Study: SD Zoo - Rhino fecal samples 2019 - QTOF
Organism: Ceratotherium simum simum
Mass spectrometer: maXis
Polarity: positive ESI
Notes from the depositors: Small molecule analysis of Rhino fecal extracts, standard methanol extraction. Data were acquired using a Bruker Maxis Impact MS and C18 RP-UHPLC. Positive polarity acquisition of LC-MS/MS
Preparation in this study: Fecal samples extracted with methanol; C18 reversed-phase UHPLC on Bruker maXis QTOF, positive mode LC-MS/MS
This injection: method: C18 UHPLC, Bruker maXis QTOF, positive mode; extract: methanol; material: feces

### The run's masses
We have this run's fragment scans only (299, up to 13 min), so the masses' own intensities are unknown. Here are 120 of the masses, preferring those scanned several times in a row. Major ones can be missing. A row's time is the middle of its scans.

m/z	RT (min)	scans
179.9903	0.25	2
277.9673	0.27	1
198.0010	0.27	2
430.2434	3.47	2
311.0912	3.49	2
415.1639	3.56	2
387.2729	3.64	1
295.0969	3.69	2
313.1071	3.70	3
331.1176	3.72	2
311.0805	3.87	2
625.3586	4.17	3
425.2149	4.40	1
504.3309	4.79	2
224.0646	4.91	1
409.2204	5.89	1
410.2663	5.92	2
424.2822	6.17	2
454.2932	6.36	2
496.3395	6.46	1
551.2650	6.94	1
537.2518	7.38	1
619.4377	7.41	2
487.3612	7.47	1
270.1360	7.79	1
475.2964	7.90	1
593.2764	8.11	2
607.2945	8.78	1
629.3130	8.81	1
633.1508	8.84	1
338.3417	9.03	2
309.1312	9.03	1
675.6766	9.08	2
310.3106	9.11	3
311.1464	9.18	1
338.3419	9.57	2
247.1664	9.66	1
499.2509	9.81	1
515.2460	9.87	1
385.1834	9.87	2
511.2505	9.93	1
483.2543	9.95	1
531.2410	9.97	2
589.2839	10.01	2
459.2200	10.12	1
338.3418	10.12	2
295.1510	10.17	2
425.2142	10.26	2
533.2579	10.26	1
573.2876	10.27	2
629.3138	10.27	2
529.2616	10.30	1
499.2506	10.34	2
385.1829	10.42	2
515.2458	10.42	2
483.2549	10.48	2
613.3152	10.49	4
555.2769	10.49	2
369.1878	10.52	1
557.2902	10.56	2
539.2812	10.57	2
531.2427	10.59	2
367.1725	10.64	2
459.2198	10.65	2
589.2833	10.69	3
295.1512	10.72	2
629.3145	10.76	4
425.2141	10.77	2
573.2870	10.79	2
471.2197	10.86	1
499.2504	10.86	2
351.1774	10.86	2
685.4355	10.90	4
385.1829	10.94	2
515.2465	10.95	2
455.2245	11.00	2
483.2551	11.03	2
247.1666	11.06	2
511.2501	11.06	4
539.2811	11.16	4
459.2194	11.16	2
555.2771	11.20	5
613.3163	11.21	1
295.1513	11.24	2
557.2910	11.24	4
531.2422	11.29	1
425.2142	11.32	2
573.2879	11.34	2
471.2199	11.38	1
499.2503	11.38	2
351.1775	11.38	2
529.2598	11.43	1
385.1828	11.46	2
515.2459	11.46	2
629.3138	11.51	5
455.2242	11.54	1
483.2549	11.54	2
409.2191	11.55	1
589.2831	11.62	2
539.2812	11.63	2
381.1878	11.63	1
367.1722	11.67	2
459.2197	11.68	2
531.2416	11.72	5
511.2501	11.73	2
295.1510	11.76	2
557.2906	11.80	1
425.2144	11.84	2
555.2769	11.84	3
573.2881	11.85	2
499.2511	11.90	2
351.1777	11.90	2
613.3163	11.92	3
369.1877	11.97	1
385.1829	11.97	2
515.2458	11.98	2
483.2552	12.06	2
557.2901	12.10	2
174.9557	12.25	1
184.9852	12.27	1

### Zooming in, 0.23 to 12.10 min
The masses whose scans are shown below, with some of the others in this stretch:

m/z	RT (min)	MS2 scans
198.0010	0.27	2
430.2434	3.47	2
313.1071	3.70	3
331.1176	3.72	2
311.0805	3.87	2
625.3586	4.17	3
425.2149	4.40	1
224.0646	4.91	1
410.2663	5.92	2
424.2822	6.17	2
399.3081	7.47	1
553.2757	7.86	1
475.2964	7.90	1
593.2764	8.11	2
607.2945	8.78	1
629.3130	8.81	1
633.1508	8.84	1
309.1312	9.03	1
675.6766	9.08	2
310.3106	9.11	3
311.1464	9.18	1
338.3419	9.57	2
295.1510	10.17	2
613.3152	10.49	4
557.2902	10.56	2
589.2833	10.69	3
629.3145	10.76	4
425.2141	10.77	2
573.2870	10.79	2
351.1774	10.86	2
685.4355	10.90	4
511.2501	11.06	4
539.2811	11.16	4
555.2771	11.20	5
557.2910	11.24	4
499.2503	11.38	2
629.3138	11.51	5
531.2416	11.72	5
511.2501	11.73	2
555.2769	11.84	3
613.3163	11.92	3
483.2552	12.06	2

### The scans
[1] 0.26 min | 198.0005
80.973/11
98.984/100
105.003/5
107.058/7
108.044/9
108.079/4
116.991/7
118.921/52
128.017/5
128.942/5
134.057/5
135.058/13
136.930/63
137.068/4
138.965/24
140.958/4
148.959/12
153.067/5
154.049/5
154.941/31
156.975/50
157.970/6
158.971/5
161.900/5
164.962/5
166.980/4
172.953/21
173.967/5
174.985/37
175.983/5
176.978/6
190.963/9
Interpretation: Reads as inorganic or metal-containing ion. Confidence 0.80.

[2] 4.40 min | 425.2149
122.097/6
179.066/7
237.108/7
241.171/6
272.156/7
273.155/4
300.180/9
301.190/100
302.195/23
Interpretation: Best ion formula, uncertain: C20H34NaO8+. The call may need more than this one scan. Much of the strong signal is not assigned to this ion.

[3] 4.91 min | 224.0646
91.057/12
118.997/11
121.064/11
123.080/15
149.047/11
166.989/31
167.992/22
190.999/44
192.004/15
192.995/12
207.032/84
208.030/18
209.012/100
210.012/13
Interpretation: Reads as metal adduct ion. Confidence 0.54.

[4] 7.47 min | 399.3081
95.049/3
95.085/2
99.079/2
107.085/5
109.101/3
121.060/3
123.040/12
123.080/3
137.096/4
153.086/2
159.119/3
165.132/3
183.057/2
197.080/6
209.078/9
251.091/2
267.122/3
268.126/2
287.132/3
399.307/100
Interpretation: Fragments with one fitting formula: 109.101 C8H13+, 95.085 C7H11+. Formula: undetermined. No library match.

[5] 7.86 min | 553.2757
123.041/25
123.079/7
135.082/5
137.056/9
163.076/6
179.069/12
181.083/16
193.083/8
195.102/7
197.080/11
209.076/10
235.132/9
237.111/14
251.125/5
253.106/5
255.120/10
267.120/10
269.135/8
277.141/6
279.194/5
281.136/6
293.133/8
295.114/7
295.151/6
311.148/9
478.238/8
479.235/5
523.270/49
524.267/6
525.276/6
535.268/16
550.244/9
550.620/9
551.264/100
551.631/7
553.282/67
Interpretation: Mass differences fit H2O to 535.268. Fragments with one fitting formula: 135.082 C9H11O+. Ranked ion formulas (unconfirmed): C30H42NaO8+, score 0.14. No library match.

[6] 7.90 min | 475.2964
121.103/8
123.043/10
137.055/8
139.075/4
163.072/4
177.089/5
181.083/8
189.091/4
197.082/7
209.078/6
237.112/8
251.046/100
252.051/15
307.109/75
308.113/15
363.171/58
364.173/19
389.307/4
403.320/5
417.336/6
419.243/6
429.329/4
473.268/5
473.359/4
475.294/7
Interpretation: Tentatively bis(2,4-ditert-butylphenyl) hydrogen phosphate, CC(C)(C)c1ccc(OP(=O)(O)Oc2ccc(C(C)(C)C)cc2C(C)(C)C)c(C(C)(C)C)c1 (C28H43O4P, [M+H]+). Confidence 0.68.
Chance of each structure for C28H43O4P [M+H]+: bis(2,4-ditert-butylphenyl) hydrogen phosphate, CC(C)(C)c1ccc(OP(=O)(O)Oc2ccc(C(C)(C)C)cc2C(C)(C)C)c(C(C)(C)C)c1 (0.68); something else (0.32)
Peak assignments: m/z 251.046 C12H12O4P+; m/z 307.109 C16H20O4P+; m/z 363.171 C20H28O4P+; m/z 475.294 C28H44O4P+ (precursor)

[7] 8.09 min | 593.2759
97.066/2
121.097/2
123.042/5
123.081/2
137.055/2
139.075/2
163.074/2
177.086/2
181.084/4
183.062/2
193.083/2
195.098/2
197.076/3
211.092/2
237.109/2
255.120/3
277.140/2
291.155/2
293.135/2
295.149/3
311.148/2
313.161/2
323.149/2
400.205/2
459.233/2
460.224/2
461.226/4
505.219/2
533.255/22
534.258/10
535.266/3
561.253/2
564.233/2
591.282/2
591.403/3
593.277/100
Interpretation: Best ion formula, uncertain: C32H42NaO9+. This scan alone may not settle the call. Confidence 0.68.
Peak assignments: m/z 123.081 C8H11O+; m/z 139.075 C8H11O2+; m/z 277.140 C14H22NaO4+; m/z 291.155 C15H24NaO4+; m/z 593.277 C32H42NaO9+ (precursor)

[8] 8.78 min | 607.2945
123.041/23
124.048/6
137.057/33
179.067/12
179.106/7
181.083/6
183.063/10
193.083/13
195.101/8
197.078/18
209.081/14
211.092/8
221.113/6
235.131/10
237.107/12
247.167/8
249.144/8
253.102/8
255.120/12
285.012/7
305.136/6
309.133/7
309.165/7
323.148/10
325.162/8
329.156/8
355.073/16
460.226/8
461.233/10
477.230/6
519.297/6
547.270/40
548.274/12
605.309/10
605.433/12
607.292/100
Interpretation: Best ion formula, uncertain: C36H39N4O5+. This scan alone may not settle the call. Confidence 0.73.
Peak assignments: m/z 221.113 C8H17N2O5+; m/z 247.167 C11H23N2O4+; m/z 249.144 C10H21N2O5+; m/z 253.102 C20H13+; m/z 309.133 C17H17N4O2+; m/z 309.165 C24H21+; m/z 329.156 C23H21O2+; m/z 355.073 C21H11N2O4+; m/z 547.270 C34H35N4O3+ loss of C2H4O2; m/z 607.292 C36H39N4O5+ (precursor)

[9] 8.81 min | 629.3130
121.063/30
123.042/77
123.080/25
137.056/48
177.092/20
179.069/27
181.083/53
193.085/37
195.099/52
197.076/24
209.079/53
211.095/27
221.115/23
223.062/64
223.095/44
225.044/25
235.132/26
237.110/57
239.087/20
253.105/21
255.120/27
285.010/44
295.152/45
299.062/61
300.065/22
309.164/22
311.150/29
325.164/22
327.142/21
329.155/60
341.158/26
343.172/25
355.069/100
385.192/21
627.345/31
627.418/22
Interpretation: Reads as siloxane background ion. This scan alone may not settle the call. Confidence 0.93.

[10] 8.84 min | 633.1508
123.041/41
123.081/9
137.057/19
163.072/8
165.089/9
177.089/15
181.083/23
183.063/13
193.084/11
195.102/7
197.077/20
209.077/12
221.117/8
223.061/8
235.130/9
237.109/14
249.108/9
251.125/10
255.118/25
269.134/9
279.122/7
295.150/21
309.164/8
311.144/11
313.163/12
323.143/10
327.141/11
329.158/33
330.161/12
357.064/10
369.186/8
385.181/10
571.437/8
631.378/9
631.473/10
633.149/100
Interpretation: Fragments with one fitting formula: 123.081 C8H11O+. Formula: undetermined. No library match.

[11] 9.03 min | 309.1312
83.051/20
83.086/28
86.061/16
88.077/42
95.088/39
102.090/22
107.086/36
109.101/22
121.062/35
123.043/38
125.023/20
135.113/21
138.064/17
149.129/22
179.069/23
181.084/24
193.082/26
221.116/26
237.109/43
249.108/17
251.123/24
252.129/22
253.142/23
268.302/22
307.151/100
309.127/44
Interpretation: Best ion formula, uncertain: C14H22NaO6+. This scan alone may not settle the call. Confidence 0.73.
Peak assignments: m/z 83.086 C6H11+; m/z 107.086 C8H11+; m/z 109.101 C8H13+; m/z 125.023 C6H5O3+; m/z 221.116 C11H18NaO3+ loss of C3H4O3; m/z 249.108 C12H18NaO4+ loss of C2H4O2

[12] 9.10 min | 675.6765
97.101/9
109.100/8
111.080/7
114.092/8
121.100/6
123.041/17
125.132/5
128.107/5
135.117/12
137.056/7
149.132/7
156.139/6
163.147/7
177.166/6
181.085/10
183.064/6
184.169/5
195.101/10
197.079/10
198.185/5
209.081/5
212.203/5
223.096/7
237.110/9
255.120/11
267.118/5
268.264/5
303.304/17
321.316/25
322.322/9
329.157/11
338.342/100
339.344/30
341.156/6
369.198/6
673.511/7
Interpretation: Best ion formula, uncertain: C44H87N2O2+. Confidence 0.58.
Peak assignments: m/z 97.101 C7H13+; m/z 109.100 C8H13+; m/z 111.080 C7H11O+; m/z 114.092 C6H12NO+; m/z 121.100 C9H13+; m/z 125.132 C9H17+; m/z 128.107 C7H14NO+; m/z 135.117 C10H15+; m/z 149.132 C11H17+; m/z 156.139 C9H18NO+; m/z 163.147 C12H19+; m/z 184.169 C11H22NO+; m/z 198.185 C12H24NO+; m/z 268.264 C17H34NO+; m/z 303.304 C22H39+; m/z 321.316 C22H41O+; m/z 338.342 C22H44NO+

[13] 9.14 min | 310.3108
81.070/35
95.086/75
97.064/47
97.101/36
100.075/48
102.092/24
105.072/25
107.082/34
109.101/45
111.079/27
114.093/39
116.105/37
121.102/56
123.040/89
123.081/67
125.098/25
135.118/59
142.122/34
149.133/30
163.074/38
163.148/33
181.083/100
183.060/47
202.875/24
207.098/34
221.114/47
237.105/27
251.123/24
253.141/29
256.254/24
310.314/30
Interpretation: Best ion formula, uncertain: C20H40NO+. This scan alone may not settle the call.

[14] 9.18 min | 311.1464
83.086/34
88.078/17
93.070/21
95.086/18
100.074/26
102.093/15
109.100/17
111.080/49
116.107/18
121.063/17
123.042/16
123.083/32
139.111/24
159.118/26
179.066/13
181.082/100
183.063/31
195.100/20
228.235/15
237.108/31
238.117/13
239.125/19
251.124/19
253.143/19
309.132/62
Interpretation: Best ion formula, uncertain: C14H24NaO6+. This scan alone may not settle the call. Confidence 0.82.
Peak assignments: m/z 83.086 C6H11+; m/z 93.070 C7H9+; m/z 95.086 C7H11+; m/z 111.080 C7H11O+; m/z 139.111 C9H15O+; m/z 239.125 C11H20NaO4+ loss of C3H4O2; m/z 251.124 C12H20NaO4+ loss of C2H4O2

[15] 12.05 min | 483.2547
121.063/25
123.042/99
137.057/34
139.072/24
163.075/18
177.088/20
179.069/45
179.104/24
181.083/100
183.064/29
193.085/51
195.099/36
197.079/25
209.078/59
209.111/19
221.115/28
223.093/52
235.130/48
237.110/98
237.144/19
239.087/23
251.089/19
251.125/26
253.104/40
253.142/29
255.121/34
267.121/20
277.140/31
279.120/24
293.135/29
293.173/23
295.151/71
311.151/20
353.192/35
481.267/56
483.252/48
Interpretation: Ranked ion formulas (unconfirmed): C23H40NaO9+, score 0.09. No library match.

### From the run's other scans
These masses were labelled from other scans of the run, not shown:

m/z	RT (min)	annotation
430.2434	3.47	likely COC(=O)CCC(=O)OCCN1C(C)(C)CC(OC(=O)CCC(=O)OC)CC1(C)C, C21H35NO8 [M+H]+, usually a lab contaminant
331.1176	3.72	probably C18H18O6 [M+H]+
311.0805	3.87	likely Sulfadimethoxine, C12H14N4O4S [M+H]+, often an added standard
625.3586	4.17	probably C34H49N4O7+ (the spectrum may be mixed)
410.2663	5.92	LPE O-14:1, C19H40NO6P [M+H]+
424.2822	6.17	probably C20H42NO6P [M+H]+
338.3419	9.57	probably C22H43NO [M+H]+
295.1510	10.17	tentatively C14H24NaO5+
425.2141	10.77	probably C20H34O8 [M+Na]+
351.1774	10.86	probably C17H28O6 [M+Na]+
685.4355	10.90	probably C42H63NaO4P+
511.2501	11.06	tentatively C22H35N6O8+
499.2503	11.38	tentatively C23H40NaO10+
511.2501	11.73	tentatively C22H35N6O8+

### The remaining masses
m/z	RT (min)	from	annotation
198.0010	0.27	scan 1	probably an inorganic or metal-containing ion
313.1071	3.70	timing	probably [M+H-H2O]+ of the molecule that gives 331.1176 (C18H18O6)
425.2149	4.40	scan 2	tentatively C20H34NaO8+ (the spectrum may be mixed)
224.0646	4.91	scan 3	probably a metal adduct ion
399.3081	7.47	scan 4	unknown
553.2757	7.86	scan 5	unknown
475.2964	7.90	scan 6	tentatively bis(2,4-ditert-butylphenyl) hydrogen phosphate, C28H43O4P [M+H]+, usually a lab contaminant
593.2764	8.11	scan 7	tentatively C32H42NaO9+
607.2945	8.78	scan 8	tentatively C36H39N4O5+
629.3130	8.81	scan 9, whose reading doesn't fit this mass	unknown
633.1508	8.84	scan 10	unknown
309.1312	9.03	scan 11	tentatively C14H22NaO6+
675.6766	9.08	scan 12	tentatively C44H87N2O2+
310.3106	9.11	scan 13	tentatively C20H40NO+
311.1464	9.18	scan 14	tentatively C14H24NaO6+
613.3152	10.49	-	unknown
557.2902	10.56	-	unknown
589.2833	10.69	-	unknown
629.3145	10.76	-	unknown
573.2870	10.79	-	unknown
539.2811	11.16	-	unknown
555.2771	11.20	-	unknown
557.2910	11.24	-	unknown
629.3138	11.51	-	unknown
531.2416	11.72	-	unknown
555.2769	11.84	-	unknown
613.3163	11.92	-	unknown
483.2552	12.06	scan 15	unknown

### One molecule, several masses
- At 3.72 min, 2 masses probably come from one molecule, C18H18O6: 331.1176 [M+H]+ and 313.1071 [M+H-H2O]+.